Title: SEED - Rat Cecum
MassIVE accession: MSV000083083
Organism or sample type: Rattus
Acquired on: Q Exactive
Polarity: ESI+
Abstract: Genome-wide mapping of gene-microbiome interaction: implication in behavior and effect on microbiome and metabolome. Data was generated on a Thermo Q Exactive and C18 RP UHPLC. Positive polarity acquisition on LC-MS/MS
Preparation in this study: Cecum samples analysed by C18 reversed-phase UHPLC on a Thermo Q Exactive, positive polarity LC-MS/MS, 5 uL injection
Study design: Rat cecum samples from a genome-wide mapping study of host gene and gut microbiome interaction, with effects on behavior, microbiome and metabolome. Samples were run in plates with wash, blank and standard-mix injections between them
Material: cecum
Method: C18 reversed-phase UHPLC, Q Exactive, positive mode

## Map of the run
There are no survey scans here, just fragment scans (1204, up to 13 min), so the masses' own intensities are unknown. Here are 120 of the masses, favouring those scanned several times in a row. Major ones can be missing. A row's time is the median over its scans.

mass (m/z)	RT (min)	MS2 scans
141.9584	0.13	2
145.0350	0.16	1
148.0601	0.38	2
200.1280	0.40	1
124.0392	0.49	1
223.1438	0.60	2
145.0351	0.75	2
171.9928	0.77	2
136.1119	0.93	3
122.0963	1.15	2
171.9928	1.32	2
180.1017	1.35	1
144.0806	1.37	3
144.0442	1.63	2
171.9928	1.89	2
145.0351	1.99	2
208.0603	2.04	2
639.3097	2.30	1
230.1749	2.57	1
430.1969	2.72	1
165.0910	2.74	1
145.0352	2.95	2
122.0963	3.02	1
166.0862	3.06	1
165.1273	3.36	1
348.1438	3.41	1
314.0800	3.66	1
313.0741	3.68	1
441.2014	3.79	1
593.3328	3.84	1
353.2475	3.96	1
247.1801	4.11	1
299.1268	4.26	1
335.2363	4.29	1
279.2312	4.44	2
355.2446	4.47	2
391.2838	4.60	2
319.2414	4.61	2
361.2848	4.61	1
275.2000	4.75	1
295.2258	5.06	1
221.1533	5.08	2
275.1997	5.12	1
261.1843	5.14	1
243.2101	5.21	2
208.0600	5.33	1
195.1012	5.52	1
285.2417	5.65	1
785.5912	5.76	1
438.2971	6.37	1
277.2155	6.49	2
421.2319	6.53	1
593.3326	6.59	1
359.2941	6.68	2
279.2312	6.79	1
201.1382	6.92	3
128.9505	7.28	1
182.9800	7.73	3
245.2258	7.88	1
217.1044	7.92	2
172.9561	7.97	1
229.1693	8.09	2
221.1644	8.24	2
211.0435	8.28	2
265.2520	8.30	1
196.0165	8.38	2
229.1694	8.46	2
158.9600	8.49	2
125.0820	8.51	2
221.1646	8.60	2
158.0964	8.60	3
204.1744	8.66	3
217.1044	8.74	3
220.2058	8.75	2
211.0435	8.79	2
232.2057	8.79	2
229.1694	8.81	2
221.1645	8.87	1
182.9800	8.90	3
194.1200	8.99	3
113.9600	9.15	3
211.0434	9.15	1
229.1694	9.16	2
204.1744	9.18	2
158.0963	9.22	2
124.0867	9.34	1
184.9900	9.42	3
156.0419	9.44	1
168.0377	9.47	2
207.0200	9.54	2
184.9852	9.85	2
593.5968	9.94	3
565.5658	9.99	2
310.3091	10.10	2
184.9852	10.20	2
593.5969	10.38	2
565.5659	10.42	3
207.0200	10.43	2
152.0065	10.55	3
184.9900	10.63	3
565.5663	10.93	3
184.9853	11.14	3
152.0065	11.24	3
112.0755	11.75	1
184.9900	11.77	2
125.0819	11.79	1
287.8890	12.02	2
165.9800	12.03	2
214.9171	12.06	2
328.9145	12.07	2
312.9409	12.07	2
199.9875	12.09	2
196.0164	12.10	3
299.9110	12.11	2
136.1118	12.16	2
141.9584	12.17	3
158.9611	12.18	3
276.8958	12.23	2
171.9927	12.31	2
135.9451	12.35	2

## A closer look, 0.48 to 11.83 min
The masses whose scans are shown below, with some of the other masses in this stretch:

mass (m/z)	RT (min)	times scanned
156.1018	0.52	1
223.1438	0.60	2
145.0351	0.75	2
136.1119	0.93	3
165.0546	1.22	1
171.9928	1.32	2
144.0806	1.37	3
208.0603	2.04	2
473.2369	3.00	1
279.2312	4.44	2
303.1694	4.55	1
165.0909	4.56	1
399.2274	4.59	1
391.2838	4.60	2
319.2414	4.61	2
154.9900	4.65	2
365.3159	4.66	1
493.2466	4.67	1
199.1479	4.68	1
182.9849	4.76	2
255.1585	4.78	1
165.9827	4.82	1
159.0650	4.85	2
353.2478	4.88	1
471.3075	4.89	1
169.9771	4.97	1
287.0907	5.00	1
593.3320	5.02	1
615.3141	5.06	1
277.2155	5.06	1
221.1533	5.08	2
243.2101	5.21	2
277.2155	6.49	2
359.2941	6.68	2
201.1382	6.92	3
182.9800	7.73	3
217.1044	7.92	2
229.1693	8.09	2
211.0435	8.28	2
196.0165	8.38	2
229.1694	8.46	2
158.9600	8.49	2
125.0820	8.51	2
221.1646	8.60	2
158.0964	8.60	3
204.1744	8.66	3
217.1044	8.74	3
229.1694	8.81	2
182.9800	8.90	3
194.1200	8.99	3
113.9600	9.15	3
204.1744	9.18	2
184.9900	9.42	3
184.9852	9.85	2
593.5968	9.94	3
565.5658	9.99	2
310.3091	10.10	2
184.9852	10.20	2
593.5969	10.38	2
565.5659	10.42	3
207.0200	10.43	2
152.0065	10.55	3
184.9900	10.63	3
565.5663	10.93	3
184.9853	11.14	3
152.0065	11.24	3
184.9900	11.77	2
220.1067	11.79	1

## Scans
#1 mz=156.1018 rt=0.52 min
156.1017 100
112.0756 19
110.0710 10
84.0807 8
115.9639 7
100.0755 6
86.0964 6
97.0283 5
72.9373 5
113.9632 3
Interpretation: Tentative composition C8H14NO2+.
Assigned peaks:
84.0807 = C5H10N+ (C3H4O2 lost)
86.0964 = C5H12N+ (C3H2O2 lost)
97.0283 = C5H5O2+ (C3H9N lost)
100.0755 = C5H10NO+ (C3H4O lost)
112.0756 = C6H10NO+ (C2H4O lost)
156.1017 = precursor

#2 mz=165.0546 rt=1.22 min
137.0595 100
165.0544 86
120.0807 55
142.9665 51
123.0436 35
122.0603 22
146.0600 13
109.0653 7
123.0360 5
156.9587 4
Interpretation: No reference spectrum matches. No formula scored well. Neutral losses: CO to 137.0595, C2H2O to 123.0436. Small ions: 123.0436 C7H7O2+, 109.0653 C7H9O+.

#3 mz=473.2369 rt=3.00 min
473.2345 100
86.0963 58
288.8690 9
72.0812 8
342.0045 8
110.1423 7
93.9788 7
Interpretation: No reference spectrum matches. No formula scored well. Small ions: 86.0963 C5H12N+, 72.0812 C4H10N+. Commonly read as 86.0963 (leucine or isoleucine immonium), though other structures fit.

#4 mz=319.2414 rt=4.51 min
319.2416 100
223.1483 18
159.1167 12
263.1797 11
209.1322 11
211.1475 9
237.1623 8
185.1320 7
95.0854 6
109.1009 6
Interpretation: Tentative composition C24H31+.
Assigned peaks:
95.0854 = C7H11+
109.1009 = C8H13+
159.1167 = C12H15+
185.1320 = C14H17+
209.1322 = C16H17+
211.1475 = C16H19+
223.1483 = C17H19+ (C7H12 lost)
263.1797 = C20H23+ (C4H8 lost)
319.2416 = precursor

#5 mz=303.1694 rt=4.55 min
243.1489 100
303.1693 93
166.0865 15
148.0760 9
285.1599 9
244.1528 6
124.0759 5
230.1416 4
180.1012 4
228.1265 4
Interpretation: [M+H]+ of C17H22N2O3; a weak lead is CCC1=C(C)C(=O)NC1=Cc1[nH]c(C)c(CCC(=O)O)c1C or something close to it. Class: Tetrapyrroles and derivatives.
Assigned peaks:
124.0759 = C7H10NO+
148.0760 = C9H10NO+
166.0865 = C9H12NO2+
180.1012 = C10H14NO2+
243.1489 = C15H19N2O+ (C2H4O2 lost)
285.1599 = C17H21N2O2+ (H2O lost)
303.1693 = precursor
Structure candidates for C17H22N2O3 [M+H]+, most likely first:
CCC1=C(C)C(=O)NC1=Cc1[nH]c(C)c(CCC(=O)O)c1C 29%
CCC1=C(CC)C(=Cc2[nH]cc(CCC(=O)O)c2C)NC1=O 5%
CCC1=C(C)C(=O)NC1=Cc1cc(C)c(CCCC(=O)O)[nH]1 4%
something else 62%

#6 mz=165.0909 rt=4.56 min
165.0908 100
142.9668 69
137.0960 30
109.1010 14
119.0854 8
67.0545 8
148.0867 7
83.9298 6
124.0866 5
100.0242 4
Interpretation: Ion formula C10H13O2+; adduct and structure open.

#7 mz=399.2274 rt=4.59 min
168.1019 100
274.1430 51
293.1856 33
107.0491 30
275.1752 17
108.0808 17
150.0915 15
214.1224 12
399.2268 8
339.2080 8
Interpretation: Ion C23H31N2O4+, likely [M+H]+ of C23H30N2O4; structure open.
Assigned peaks:
107.0491 = C7H7O+
108.0808 = C7H10N+
150.0915 = C9H12NO+
168.1019 = C9H14NO2+
214.1224 = C14H16NO+
274.1430 = C16H20NO3+
275.1752 = C16H23N2O2+
293.1856 = C16H25N2O3+
399.2268 = precursor

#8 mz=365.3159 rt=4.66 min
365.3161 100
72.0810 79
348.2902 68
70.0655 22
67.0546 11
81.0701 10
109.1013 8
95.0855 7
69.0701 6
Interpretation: A weak lead: FA 18:3;O amide of putrescine, C22H40N2O2, [M+H]+.
Assigned peaks:
67.0546 = C5H7+
69.0701 = C5H9+
70.0655 = C4H8N+
72.0810 = C4H10N+
81.0701 = C6H9+
95.0855 = C7H11+
109.1013 = C8H13+
348.2902 = C22H38NO2+ (NH3 lost)
365.3161 = precursor

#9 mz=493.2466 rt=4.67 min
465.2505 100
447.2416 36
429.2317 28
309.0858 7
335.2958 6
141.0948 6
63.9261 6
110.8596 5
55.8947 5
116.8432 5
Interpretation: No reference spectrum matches. No formula scored well. Neutral losses: CH2O2 to 447.2416, CH2O2 + H2O to 429.2317.

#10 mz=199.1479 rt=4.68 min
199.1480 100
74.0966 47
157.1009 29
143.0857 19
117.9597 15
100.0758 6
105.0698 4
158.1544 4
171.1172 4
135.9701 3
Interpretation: Tentative composition C15H19+. May be an in-source fragment.

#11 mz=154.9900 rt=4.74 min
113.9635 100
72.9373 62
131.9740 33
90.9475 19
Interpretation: Reads as inorganic or metal-containing ion.

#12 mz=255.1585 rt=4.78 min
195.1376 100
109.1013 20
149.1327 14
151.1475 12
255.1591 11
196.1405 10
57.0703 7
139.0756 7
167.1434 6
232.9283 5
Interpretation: Ion C14H23O4+, likely [M+H]+ of C14H22O4; structure open.
Assigned peaks:
57.0703 = C4H9+
109.1013 = C8H13+
139.0756 = C8H11O2+
149.1327 = C11H17+
151.1475 = C11H19+
167.1434 = C11H19O+ (C3H4O3 lost)
195.1376 = C12H19O2+ (C2H4O2 lost)
255.1591 = precursor

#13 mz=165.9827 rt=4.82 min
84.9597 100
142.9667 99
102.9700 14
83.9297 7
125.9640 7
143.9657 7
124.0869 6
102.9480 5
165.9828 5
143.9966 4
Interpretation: Reads as inorganic or metal-containing ion.

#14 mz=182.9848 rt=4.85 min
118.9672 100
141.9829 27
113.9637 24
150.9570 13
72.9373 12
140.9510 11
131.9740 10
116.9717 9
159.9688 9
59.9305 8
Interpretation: Reads as inorganic or metal-containing ion.

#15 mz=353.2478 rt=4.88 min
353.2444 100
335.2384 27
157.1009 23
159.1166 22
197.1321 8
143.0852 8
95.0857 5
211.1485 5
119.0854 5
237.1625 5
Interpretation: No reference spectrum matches. No formula scored well. Neutral losses: H2O to 335.2384. Small ions: 159.1166 C12H15+, 157.1009 C12H13+, 143.0852 C11H11+, 119.0854 C9H11+, 95.0857 C7H11+.

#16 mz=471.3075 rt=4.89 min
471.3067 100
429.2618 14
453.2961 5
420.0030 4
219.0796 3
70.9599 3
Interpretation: Tentative composition C27H44NaO5+.
Assigned peaks:
429.2618 = C24H38NaO5+ (C3H6 lost)
453.2961 = C27H42NaO4+ (H2O lost)
471.3067 = precursor
Structure candidates for C27H44O5 [M+Na]+, most likely first:
CCCCCCCC1(CCC2C=CC(=O)C2CC=CCCCC(=O)OC(C)C)OCCO1 8%
CC(C)OC(=O)CCC(C)C1CCC2C3C(O)CC4CC(O)CCC4(C)C3CC(=O)C12C (in silico) 6%
something else 86%

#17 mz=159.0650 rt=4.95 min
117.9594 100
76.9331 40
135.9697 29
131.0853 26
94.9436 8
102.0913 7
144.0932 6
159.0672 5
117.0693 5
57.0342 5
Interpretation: Reads as inorganic or metal-containing ion. A better scan would help confirm this.

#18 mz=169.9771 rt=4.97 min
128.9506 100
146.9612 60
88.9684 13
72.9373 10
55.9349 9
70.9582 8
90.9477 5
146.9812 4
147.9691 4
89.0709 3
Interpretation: Reads as inorganic or metal-containing ion.

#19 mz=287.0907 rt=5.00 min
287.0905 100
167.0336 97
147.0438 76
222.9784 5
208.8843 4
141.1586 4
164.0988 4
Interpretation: Likely Sakuranetin, COc1cc(O)c2c(c1)OC(c1ccc(O)cc1)CC2=O (C16H14O5, [M+H]+). Class: Flavonoids.
Assigned peaks:
147.0438 = C9H7O2+
167.0336 = C8H7O4+
287.0905 = precursor
Structure candidates for C16H14O5 [M+H]+, most likely first:
Sakuranetin, COc1cc(O)c2c(c1)OC(c1ccc(O)cc1)CC2=O 73%
something else 27%

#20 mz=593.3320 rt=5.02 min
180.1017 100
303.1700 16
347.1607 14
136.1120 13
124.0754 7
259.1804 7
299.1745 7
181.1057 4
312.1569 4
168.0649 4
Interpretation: Tentatively Urobilinogen, CCC1=C(C)C(Cc2[nH]c(Cc3[nH]c(CC4NC(=O)C(C)=C4CC)c(C)c3CCC(=O)O)c(CCC(=O)O)c2C)NC1=O (C33H44N4O6, [M+H]+). Class: Tetrapyrroles and derivatives.
Assigned peaks:
124.0754 = C7H10NO+
136.1120 = C9H14N+
180.1017 = C10H14NO2+
259.1804 = C16H23N2O+
299.1745 = C18H23N2O2+
303.1700 = C17H23N2O3+
347.1607 = C18H23N2O5+
Structure candidates for C33H44N4O6 [M+H]+, most likely first:
Urobilinogen, CCC1=C(C)C(Cc2[nH]c(Cc3[nH]c(CC4NC(=O)C(C)=C4CC)c(C)c3CCC(=O)O)c(CCC(=O)O)c2C)NC1=O 60%
CCC1=C(C)C(Cc2[nH]c(Cc3[nH]c(CC4NC(=O)C(CC)=C4C)c(C)c3CCC(=O)O)c(CCC(=O)O)c2C)NC1=O 8%
something else 32%

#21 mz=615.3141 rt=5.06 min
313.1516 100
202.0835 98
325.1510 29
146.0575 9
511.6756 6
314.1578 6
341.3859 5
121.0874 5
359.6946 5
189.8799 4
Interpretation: Appears at about the same time as scan 20, and the two masses fit one molecule, C33H44N4O6, as [M+H]+ there and [M+Na]+ here. Likely Urobilinogen, CCC1=C(C)C(Cc2[nH]c(Cc3[nH]c(CC4NC(=O)C(C)=C4CC)c(C)c3CCC(=O)O)c(CCC(=O)O)c2C)NC1=O (C33H44N4O6, [M+Na]+). Class: Tetrapyrroles and derivatives.
Assigned peaks:
146.0575 = C7H9NNaO+
202.0835 = C10H13NNaO2+
Structure candidates for C33H44N4O6 [M+Na]+, most likely first:
Urobilinogen, CCC1=C(C)C(Cc2[nH]c(Cc3[nH]c(CC4NC(=O)C(C)=C4CC)c(C)c3CCC(=O)O)c(CCC(=O)O)c2C)NC1=O 73%
CCC1=C(C)C(Cc2[nH]c(Cc3[nH]c(CC4NC(=O)C(CC)=C4C)c(C)c3CCC(=O)O)c(CCC(=O)O)c2C)NC1=O 8%
something else 19%

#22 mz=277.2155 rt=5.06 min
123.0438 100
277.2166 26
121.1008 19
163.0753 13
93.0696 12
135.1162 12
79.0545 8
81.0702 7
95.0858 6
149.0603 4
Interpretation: Ion C18H29O2+, likely [M+H]+ of C18H28O2; structure open. A better scan would help confirm this.
Assigned peaks:
79.0545 = C6H7+
81.0702 = C6H9+
93.0696 = C7H9+
95.0858 = C7H11+
121.1008 = C9H13+
123.0438 = C7H7O2+
135.1162 = C10H15+
163.0753 = C10H11O2+
277.2166 = precursor

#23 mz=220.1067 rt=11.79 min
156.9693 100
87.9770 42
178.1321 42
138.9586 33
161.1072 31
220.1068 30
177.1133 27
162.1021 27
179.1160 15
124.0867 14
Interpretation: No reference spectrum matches. No formula scored well. Small ions: 162.1021 C9H12N3+, 161.1072 C10H13N2+, 124.0867 C6H10N3+.

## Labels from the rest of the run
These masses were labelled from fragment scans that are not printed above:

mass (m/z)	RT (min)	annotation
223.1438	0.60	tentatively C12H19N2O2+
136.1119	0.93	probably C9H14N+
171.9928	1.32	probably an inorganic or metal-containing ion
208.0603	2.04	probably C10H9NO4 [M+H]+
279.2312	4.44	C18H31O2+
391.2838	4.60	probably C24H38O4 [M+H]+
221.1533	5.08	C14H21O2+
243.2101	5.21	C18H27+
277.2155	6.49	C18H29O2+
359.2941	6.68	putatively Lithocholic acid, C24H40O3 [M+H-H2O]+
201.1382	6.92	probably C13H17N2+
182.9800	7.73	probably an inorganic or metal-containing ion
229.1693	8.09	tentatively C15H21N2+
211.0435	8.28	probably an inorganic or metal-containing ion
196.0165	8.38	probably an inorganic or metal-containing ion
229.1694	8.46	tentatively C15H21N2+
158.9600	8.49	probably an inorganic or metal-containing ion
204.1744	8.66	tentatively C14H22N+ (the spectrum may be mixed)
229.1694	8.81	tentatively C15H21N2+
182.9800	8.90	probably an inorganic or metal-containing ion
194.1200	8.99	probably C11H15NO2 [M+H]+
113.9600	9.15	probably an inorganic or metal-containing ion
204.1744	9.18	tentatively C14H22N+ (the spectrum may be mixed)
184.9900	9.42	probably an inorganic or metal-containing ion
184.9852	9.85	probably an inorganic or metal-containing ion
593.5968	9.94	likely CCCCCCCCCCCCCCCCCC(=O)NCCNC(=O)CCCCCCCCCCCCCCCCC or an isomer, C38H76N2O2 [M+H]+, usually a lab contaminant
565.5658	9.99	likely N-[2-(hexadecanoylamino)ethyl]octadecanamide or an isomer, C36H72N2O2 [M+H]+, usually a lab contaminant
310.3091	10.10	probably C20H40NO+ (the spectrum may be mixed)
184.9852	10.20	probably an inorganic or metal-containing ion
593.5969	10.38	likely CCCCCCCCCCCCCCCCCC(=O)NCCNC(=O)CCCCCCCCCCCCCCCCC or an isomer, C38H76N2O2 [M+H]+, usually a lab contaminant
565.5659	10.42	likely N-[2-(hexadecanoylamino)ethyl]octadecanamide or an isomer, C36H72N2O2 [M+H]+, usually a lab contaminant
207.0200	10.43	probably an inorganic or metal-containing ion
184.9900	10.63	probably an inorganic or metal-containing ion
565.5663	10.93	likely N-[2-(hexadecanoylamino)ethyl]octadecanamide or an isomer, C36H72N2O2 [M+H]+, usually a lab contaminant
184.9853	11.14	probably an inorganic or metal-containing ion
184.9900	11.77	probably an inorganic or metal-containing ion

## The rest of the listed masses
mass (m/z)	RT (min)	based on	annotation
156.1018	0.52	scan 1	tentatively C8H14NO2+
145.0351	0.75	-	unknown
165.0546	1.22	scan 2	unknown
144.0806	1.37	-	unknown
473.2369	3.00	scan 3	unknown
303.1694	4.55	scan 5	tentatively CCC1=C(C)C(=O)NC1=Cc1[nH]c(C)c(CCC(=O)O)c1C or an isomer, C17H22N2O3 [M+H]+
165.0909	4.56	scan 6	probably C10H13O2+
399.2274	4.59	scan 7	probably C23H30N2O4 [M+H]+
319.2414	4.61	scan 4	tentatively C24H31+
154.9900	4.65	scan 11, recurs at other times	probably an inorganic or metal-containing ion (perhaps background, or a peak's tail)
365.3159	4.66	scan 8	tentatively FA 18:3;O amide of putrescine, C22H40N2O2 [M+H]+
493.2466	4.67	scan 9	unknown
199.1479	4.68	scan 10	tentatively C15H19+
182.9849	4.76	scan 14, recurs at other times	probably an inorganic or metal-containing ion (perhaps background, or a peak's tail)
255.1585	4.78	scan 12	probably C14H22O4 [M+H]+
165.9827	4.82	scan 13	probably an inorganic or metal-containing ion
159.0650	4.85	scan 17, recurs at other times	probably an inorganic or metal-containing ion (perhaps background, or a peak's tail)
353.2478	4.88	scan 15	unknown
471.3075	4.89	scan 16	tentatively C27H44NaO5+
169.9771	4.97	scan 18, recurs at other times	probably an inorganic or metal-containing ion (perhaps background, or a peak's tail)
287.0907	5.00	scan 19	likely Sakuranetin, C16H14O5 [M+H]+
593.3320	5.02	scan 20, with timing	probably [M+H]+ of the molecule that gives 615.3141 (likely Urobilinogen)
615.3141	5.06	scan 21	likely Urobilinogen, C33H44N4O6 [M+Na]+
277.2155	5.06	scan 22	probably C18H28O2 [M+H]+
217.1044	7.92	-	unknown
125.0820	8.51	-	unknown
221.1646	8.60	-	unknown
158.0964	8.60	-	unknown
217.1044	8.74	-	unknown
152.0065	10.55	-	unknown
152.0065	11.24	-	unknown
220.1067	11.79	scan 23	unknown

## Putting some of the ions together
- At 5.06 min, 2 masses probably come from one molecule, likely Urobilinogen (C33H44N4O6): 615.3141 [M+Na]+ and 593.3320 [M+H]+.